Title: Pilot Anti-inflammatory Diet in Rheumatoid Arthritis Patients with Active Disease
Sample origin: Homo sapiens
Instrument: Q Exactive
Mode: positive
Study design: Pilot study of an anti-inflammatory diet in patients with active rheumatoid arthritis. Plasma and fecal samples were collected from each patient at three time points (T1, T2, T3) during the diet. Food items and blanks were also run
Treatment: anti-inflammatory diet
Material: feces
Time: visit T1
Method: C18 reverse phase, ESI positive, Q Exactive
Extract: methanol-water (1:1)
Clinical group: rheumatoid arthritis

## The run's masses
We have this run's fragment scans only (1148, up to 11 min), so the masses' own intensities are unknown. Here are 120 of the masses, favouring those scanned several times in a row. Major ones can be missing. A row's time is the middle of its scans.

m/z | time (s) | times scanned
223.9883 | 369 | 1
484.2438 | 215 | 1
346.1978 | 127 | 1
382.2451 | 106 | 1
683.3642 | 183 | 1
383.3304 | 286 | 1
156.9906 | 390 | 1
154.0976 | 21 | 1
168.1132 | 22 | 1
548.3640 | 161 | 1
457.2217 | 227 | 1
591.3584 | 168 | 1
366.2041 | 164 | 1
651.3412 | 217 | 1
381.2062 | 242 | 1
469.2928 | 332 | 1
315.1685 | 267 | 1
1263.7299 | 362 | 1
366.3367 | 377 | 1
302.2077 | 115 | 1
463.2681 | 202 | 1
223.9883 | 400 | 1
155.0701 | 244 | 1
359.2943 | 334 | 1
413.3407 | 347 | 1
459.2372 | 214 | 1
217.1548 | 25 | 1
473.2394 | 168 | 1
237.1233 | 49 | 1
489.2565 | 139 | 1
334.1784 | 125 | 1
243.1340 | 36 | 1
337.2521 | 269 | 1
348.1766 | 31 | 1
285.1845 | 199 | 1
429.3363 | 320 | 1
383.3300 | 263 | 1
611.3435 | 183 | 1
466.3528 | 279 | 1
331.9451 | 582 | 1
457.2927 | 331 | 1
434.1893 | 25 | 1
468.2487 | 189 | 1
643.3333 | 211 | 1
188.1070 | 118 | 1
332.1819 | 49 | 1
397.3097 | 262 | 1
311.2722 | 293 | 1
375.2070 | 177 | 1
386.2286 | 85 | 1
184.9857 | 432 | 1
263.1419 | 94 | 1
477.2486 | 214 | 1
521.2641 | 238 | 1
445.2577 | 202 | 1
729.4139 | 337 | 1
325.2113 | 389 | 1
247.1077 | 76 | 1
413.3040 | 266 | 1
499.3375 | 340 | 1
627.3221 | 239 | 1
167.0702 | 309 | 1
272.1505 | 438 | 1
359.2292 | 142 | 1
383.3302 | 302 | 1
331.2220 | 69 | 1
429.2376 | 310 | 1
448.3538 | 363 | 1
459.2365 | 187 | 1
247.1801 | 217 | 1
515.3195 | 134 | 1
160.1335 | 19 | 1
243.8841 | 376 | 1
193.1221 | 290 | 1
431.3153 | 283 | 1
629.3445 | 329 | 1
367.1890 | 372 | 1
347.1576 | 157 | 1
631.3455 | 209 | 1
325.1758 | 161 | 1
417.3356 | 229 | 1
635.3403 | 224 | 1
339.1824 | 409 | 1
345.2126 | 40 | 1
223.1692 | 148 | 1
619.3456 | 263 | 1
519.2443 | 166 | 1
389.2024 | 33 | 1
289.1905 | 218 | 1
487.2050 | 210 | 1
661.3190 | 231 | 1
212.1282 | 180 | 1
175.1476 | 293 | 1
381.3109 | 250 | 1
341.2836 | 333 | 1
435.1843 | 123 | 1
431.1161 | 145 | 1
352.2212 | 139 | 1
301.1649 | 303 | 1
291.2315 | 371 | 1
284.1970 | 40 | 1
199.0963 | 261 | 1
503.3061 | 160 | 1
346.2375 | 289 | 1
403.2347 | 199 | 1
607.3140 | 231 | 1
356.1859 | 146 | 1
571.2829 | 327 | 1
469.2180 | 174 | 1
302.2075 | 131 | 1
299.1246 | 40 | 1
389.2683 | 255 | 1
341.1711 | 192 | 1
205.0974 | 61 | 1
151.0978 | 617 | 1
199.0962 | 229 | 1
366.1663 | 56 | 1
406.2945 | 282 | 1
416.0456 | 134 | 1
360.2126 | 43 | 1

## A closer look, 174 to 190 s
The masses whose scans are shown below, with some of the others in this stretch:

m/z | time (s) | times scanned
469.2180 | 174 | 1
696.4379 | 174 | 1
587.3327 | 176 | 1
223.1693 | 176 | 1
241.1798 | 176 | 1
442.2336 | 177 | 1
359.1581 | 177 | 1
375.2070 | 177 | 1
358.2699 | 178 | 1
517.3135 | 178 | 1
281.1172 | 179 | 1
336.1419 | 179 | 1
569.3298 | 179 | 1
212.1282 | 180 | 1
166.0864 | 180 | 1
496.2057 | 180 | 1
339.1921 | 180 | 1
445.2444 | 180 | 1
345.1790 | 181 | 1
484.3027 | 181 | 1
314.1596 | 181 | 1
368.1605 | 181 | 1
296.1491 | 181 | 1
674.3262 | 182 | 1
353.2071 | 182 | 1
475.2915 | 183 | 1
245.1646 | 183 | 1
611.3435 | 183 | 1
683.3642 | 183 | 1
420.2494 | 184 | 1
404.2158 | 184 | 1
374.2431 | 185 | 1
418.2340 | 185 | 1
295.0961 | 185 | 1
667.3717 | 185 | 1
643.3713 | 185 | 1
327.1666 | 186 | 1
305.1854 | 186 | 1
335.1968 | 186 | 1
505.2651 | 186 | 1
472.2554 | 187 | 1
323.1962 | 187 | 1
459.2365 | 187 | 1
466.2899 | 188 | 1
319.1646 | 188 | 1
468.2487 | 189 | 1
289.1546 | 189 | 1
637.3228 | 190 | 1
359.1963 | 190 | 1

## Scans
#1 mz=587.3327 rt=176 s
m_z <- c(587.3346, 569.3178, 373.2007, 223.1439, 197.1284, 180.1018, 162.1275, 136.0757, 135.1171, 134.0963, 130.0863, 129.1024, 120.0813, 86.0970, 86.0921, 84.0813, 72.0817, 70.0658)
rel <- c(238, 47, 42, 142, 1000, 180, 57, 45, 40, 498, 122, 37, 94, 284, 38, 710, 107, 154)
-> Ion formula probably C32H47N2O8+. Another ion of the same compound would help confirm this. Confidence 0.62.

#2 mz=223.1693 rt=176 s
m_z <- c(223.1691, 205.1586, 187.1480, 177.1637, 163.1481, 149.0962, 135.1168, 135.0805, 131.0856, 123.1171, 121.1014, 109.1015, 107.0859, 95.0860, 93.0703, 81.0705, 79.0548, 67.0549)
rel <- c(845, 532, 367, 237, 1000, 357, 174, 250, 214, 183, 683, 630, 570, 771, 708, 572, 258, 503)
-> Assigned ions: 163.1481 C12H19+, 121.1014 C9H13+, 109.1015 C8H13+, 95.0860 C7H11+, 93.0703 C7H9+, 81.0705 C6H9+. The ion is C14H23O2+. Confidence 1.00.

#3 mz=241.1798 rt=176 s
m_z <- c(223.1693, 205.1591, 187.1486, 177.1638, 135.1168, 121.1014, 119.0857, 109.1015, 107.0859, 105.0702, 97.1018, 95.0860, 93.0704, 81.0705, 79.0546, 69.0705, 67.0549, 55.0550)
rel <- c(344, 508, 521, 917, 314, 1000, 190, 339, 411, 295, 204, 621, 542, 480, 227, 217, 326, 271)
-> Precursor loses H2O to 223.1693, 2 H2O to 205.1591, 3 H2O to 187.1486, CH2O2 + H2O to 177.1638. By mass alone: 121.1014 C9H13+, 107.0859 C8H11+, 95.0860 C7H11+, 93.0704 C7H9+, 81.0705 C6H9+.

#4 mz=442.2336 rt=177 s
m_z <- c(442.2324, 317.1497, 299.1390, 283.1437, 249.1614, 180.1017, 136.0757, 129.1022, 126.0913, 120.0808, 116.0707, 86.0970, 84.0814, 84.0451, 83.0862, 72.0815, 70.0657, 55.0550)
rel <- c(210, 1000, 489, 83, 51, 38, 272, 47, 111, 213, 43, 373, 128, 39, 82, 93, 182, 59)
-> Likely formula C24H31N3O5 ([M+H]+, ion C24H32N3O5+). Confidence 0.85. Likely class: Carboxylic acids and derivatives. This scan alone may not settle the call.
Possible structures for C24H31N3O5 [M+H]+ (probability):
Tyr-Phe-Leu, CC(C)CC(NC(=O)C(Cc1ccccc1)NC(=O)C(N)Cc1ccc(O)cc1)C(=O)O (0.07)
Phe-Tyr-Leu, CC(C)CC(NC(=O)C(Cc1ccc(O)cc1)NC(=O)C(N)Cc1ccccc1)C(=O)O (0.06)
Phe-Tyr-Ile, CCC(C)C(NC(=O)C(Cc1ccc(O)cc1)NC(=O)C(N)Cc1ccccc1)C(=O)O (0.05)
Tyr-Phe-Ile, CCC(C)C(NC(=O)C(Cc1ccccc1)NC(=O)C(N)Cc1ccc(O)cc1)C(=O)O (0.03)
something else (0.79)

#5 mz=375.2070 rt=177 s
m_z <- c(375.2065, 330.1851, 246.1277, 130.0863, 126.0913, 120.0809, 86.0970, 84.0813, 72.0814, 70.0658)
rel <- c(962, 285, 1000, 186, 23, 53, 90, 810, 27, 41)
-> By mass alone: 130.0863 C6H12NO2+, 120.0809 C8H10N+, 86.0970 C5H12N+, 84.0813 C5H10N+. Candidate ion formulas, none certain: C24H27N2O2+ 0.38.

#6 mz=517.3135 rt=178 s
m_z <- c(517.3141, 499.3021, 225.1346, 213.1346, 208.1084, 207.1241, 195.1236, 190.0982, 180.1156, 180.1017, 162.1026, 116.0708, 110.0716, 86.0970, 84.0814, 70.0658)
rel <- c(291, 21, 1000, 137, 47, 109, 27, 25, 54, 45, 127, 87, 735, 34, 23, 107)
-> By mass alone: 162.1026 C9H12N3+, 116.0708 C5H10NO2+, 110.0716 C5H8N3+, 70.0658 C4H8N+. Candidate ion formulas, none certain: C26H41N6O5+ 0.36.

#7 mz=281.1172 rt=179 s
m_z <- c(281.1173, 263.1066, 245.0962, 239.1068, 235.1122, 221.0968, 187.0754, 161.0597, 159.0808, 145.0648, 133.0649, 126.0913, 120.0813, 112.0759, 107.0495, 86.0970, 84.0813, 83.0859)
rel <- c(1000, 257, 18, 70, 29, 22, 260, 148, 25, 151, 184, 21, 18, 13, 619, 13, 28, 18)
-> Peaks explained: 263.1066 C18H15O2+, 187.0754 C12H11O2+, 107.0495 C7H7O+. The ion is C18H17O3+. Confidence 1.00.

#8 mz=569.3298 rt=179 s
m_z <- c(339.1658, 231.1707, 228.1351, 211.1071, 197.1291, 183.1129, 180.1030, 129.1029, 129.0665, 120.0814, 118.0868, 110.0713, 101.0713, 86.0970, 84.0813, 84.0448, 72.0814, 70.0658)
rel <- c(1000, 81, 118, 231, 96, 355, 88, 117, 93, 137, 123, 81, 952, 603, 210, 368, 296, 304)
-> Fragment formulas: 339.1658 C15H23N4O5+, 101.0713 C4H9N2O+, 86.0970 C5H12N+. Likely formula C26H44N6O8 ([M+H]+, ion C26H45N6O8+). Confidence 0.92.
Possible structures for C26H44N6O8 [M+H]+ (probability):
CCC(C)C(NC(=O)C(CCC(N)=O)NC(=O)C(NC(=O)C1CCC(=O)N1)C(C)C)C(=O)NC(C(=O)O)C(C)C (in silico) (0.06)
CC(C)CC(NC(=O)C(CCC(N)=O)NC(=O)C(NC(=O)C1CCC(=O)N1)C(C)C)C(=O)NC(C(=O)O)C(C)C (in silico) (0.05)
something else (0.89)

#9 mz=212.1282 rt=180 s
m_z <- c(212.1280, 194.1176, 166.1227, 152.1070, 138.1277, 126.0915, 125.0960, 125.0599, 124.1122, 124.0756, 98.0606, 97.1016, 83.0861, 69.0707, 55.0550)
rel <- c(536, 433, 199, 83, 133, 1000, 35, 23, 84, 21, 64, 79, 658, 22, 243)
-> The ion is C11H18NO3+. Confidence 1.00.

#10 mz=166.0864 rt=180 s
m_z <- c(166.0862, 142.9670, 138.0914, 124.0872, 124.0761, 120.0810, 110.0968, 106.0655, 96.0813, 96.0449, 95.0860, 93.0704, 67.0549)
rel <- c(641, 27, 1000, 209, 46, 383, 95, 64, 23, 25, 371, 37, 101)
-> Assigned product ions: 138.0914 C8H12NO+, 120.0810 C8H10N+, 95.0860 C7H11+, 67.0549 C5H7+. The ion is C9H12NO2+. Confidence 1.00.

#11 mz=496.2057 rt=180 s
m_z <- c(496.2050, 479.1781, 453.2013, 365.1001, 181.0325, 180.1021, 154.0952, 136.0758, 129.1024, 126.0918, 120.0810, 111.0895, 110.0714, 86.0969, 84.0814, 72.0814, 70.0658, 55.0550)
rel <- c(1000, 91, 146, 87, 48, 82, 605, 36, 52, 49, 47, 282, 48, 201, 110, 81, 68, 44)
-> Precursor loses HNCO to 453.2013. Fragment formulas: 154.0952 C5H13N3NaO+, 111.0895 C4H12N2Na+. Likely formula C24H31N3O7 ([M+Na]+, ion C24H31N3NaO7+). Confidence 0.72.

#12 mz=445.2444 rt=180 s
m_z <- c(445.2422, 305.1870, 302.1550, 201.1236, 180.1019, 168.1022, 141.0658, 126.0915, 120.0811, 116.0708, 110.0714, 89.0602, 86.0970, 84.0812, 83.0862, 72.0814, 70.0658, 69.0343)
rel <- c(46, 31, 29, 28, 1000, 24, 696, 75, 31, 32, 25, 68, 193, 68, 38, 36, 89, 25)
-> By mass alone: 141.0658 C6H9N2O2+, 126.0915 C7H12NO+, 86.0970 C5H12N+, 84.0812 C5H10N+, 70.0658 C4H8N+. Candidate ion formulas, none certain: C23H33N4O5+ 0.35.

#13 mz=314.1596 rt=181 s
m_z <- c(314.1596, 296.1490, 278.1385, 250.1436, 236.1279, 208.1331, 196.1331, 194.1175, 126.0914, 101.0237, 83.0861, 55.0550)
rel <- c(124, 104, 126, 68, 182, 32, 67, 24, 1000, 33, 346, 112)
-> Fragment formulas: 236.1279 C13H18NO3+, 126.0914 C7H12NO+, 83.0861 C6H11+. The ion is C15H24NO6+. Confidence 0.97.

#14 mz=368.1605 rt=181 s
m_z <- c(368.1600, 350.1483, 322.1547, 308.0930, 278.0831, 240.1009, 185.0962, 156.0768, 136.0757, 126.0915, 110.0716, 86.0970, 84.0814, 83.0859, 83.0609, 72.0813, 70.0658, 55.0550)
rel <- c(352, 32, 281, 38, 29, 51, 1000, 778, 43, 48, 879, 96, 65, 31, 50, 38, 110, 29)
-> Assigned ions: 185.0962 C13H13O+, 156.0768 C6H10N3O2+, 110.0716 C5H8N3+. Likely formula C20H21N3O4 ([M+H]+, ion C20H22N3O4+). Confidence 0.99. Likely class: Carboxylic acids and derivatives.
Possible structures for C20H21N3O4 [M+H]+ (probability):
COc1ccc2cc(C(C)C(=O)NC(Cc3cnc[nH]3)C(=O)O)ccc2c1 (0.45)
something else (0.55)

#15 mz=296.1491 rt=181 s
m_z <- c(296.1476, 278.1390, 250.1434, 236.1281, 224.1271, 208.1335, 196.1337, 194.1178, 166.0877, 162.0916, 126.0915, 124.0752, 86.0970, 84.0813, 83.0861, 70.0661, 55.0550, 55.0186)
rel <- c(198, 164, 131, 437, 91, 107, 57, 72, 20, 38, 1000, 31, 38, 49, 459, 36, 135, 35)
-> Fragment formulas: 278.1390 C15H20NO4+, 250.1434 C14H20NO3+, 236.1281 C13H18NO3+, 126.0915 C7H12NO+, 83.0861 C6H11+, 55.0550 C4H7+. The ion is C15H22NO5+. Confidence 0.97.

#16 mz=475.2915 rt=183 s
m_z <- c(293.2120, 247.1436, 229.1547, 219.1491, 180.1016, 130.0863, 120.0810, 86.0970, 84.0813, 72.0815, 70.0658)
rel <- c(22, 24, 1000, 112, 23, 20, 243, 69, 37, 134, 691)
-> Peaks explained: 229.1547 C11H21N2O3+, 120.0810 C8H10N+, 72.0815 C4H10N+, 70.0658 C4H8N+. The ion is C25H39N4O5+. Confidence 1.00.

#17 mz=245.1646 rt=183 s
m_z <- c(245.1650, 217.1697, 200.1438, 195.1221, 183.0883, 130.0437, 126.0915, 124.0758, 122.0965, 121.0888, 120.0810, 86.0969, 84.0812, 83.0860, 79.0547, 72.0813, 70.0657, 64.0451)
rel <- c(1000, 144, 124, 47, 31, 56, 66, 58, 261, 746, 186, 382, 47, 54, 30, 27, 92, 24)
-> Ion formula probably C15H21N2O+. Confidence 0.82.

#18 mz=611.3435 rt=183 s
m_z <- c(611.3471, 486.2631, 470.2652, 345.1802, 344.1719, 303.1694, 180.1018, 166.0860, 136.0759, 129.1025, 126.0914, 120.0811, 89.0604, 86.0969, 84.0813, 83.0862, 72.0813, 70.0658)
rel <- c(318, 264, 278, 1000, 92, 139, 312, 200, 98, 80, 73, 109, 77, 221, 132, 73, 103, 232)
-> Fragments: 486.2631 C31H36NO4+, 470.2652 C26H36N3O5+, 345.1802 C19H25N2O4+, 180.1018 C10H14NO2+, 86.0969 C5H12N+, 70.0658 C4H8N+. Likely formula C33H46N4O7 ([M+H]+, ion C33H47N4O7+). Confidence 0.83. Likely class: Tetrapyrroles and derivatives.
Possible structures for C33H46N4O7 [M+H]+ (probability):
CCC1C(C=C2NC(Cc3[nH]c(CC4NC(=O)C(C(C)O)=C4C)c(C)c3CCC(=O)O)=C(CCC(=O)O)C2C)NC(=O)C1C (0.09)
CCC1C(CC2=NC(Cc3[nH]c(CC4NC(=O)C(CCO)=C4C)c(C)c3CCC(=O)O)C(CCC(=O)O)=C2C)NC(=O)C1C (in silico) (0.07)
CCC1=C(C)C(Cc2[nH]c(Cc3[nH]c(CC4NC(=O)C(C)C4CCO)c(C)c3CCC(=O)O)c(CCC(=O)O)c2C)NC1=O (in silico) (0.04)
something else (0.80)

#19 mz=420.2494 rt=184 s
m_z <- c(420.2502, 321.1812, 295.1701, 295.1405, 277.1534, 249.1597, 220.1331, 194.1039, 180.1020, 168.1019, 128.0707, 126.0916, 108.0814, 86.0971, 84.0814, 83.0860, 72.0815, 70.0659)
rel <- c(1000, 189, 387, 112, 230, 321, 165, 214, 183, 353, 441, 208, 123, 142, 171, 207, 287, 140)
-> Assigned ions: 295.1701 C20H23O2+, 128.0707 C6H10NO2+. The ion is C22H34N3O5+. Confidence 0.98.

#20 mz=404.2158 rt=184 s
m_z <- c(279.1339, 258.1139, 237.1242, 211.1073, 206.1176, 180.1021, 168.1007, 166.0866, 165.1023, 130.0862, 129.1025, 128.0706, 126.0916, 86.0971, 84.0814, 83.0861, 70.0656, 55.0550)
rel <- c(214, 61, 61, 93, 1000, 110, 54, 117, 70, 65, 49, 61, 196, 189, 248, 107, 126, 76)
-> By mass alone: 126.0916 C7H12NO+, 86.0971 C5H12N+, 84.0814 C5H10N+, 83.0861 C6H11+, 70.0656 C4H8N+.

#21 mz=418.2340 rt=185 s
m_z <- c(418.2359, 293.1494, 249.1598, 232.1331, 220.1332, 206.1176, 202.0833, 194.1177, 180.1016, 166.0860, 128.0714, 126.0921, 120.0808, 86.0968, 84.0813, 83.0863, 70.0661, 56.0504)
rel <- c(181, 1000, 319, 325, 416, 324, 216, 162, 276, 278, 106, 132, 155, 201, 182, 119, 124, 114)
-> Fragments: 293.1494 C15H21N2O4+, 249.1598 C14H21N2O2+, 232.1331 C14H18NO2+, 220.1332 C13H18NO2+, 206.1176 C12H16NO2+, 166.0860 C9H12NO2+. Ion formula probably C22H32N3O5+. Confidence 0.56.

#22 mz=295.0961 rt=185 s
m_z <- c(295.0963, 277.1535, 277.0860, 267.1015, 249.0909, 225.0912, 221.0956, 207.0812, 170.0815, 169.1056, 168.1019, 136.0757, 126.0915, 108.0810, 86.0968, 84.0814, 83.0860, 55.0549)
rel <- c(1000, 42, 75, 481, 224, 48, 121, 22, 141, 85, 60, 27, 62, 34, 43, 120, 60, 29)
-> Precursor loses H2O to 277.0860, CO to 267.1015, CH2O2 to 249.0909, C2H2O3 to 221.0956. Candidate ion formulas, none certain: C10H19N2O6S+ 0.88. Top candidate: [M+H]+ of C10H18N2O6S. If C10H19N2O6S+: fragments: 267.1015 C9H19N2O5S+, 249.0909 C9H17N2O4S+, 170.0815 C8H12NO3+.

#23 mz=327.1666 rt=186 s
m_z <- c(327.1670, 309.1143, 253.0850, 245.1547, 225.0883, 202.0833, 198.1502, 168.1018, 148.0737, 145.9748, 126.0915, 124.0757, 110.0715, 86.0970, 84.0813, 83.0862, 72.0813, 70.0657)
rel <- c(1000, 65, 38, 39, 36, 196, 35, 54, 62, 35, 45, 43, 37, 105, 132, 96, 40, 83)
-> The ion is C17H24N2NaO3+. Another ion of the same compound would help confirm this. Confidence 0.91.

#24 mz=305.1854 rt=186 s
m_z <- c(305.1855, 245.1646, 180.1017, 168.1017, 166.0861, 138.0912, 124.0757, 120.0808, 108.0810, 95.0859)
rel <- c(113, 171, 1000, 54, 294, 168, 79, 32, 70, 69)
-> Assigned product ions: 245.1646 C15H21N2O+, 180.1017 C10H14NO2+, 166.0861 C9H12NO2+. The ion is C17H25N2O3+. Confidence 0.98.

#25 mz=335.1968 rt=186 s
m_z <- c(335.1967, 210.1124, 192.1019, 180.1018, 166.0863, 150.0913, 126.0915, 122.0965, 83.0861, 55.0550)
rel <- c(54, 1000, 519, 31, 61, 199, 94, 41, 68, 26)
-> Fragment formulas: 210.1124 C11H16NO3+, 192.1019 C11H14NO2+. Ion formula probably C18H27N2O4+. Confidence 0.51.

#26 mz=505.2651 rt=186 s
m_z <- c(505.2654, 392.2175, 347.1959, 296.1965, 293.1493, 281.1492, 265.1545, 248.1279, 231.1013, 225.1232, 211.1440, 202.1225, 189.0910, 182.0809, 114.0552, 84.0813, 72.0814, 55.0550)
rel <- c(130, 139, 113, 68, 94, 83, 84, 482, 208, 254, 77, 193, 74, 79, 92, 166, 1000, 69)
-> Assigned ions: 248.1279 C14H18NO3+, 231.1013 C14H15O3+, 225.1232 C11H17N2O3+, 202.1225 C13H16NO+, 84.0813 C5H10N+, 72.0814 C4H10N+. Likely formula C25H36N4O7 ([M+H]+, ion C25H37N4O7+). Confidence 0.93.
Possible structures for C25H36N4O7 [M+H]+ (probability):
CC(=O)NC(C)C(=O)NC1C(=O)NC(C(C)C)C(=O)NC(C(=O)O)Cc2ccc(cc2)OC1C(C)C (in silico) (0.15)
something else (0.85)

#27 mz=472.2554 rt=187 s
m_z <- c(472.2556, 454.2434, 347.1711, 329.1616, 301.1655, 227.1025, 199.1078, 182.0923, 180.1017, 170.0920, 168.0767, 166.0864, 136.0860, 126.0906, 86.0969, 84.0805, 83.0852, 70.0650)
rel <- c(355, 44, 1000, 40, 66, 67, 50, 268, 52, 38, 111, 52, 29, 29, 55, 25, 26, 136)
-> By mass alone: 168.0767 C7H10N3O2+, 86.0969 C5H12N+, 70.0650 C4H8N+. Candidate ion formulas, none certain: C24H34N5O5+ 0.24.

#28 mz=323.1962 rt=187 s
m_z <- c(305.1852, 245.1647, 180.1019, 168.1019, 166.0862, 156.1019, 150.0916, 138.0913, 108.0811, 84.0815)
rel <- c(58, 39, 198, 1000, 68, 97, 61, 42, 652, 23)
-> Peaks explained: 180.1019 C10H14NO2+, 168.1019 C9H14NO2+, 156.1019 C8H14NO2+, 108.0811 C7H10N+. Ion formula probably C17H27N2O4+. Confidence 0.64.

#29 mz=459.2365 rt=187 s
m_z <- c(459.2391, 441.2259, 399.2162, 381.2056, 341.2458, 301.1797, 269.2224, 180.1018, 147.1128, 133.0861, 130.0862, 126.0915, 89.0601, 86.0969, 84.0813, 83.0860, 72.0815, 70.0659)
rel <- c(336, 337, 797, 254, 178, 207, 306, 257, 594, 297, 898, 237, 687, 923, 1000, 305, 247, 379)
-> Precursor loses H2O to 441.2259, C2H4O2 to 399.2162. By mass alone: 147.1128 C6H15N2O2+, 130.0862 C6H12NO2+, 89.0601 C4H9O2+, 86.0969 C5H12N+, 84.0813 C5H10N+.

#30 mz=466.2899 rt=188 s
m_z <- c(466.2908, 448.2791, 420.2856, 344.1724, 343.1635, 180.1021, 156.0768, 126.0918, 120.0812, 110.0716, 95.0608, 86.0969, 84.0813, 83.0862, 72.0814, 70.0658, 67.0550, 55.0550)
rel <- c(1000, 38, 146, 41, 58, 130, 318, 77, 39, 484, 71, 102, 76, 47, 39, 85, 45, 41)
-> Precursor loses CH2O2 to 420.2856. By mass alone: 156.0768 C6H10N3O2+, 126.0918 C7H12NO+, 110.0716 C5H8N3+, 86.0969 C5H12N+, 70.0658 C4H8N+. Candidate ion formulas, none certain: C24H40N3O6+ 0.47.

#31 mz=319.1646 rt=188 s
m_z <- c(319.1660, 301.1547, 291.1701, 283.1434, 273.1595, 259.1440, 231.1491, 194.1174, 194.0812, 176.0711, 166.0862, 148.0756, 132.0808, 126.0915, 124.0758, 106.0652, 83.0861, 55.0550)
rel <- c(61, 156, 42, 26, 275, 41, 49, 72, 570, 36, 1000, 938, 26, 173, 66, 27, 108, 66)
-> Fragment formulas: 194.0812 C10H12NO3+, 166.0862 C9H12NO2+, 148.0756 C9H10NO+. Likely formula C17H22N2O4 ([M+H]+, ion C17H23N2O4+). Confidence 0.94.

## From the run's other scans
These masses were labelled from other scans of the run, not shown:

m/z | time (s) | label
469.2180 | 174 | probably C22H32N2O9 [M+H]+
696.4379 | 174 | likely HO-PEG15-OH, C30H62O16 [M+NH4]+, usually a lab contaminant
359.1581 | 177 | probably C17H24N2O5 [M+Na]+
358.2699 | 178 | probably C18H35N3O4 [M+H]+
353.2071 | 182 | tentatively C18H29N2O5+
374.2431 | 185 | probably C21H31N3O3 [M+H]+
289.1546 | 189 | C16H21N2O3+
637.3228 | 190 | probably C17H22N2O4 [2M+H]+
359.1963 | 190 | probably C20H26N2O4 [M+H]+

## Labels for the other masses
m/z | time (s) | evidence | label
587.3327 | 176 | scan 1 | tentatively C32H47N2O8+
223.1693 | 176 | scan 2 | C14H23O2+
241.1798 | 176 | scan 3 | not assigned
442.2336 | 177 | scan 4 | probably C24H31N3O5 [M+H]+
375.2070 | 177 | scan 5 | not assigned
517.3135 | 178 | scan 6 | not assigned
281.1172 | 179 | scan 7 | C18H17O3+
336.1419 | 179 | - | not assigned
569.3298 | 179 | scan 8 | probably C26H44N6O8 [M+H]+
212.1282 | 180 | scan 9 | C11H18NO3+
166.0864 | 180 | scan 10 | C9H12NO2+
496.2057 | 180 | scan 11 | probably C24H31N3O7 [M+Na]+
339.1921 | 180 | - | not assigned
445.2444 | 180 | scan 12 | not assigned
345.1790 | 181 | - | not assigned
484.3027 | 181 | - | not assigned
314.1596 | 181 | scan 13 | C15H24NO6+
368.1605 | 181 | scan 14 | probably C20H21N3O4 [M+H]+
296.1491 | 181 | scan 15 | C15H22NO5+
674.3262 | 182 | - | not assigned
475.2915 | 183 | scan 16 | C25H39N4O5+
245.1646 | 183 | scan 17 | tentatively C15H21N2O+
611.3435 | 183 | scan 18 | probably C33H46N4O7 [M+H]+
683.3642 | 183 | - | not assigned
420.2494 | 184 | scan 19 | C22H34N3O5+
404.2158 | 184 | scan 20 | not assigned
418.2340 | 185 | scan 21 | tentatively C22H32N3O5+
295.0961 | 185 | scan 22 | not assigned
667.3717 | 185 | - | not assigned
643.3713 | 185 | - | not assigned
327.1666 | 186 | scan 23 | probably C17H24N2NaO3+
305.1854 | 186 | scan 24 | C17H25N2O3+
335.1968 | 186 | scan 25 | tentatively C18H27N2O4+
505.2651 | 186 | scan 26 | probably C25H36N4O7 [M+H]+
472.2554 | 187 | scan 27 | not assigned
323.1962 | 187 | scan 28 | tentatively C17H27N2O4+
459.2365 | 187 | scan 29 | not assigned
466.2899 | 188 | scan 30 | not assigned
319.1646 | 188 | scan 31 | probably C17H22N2O4 [M+H]+
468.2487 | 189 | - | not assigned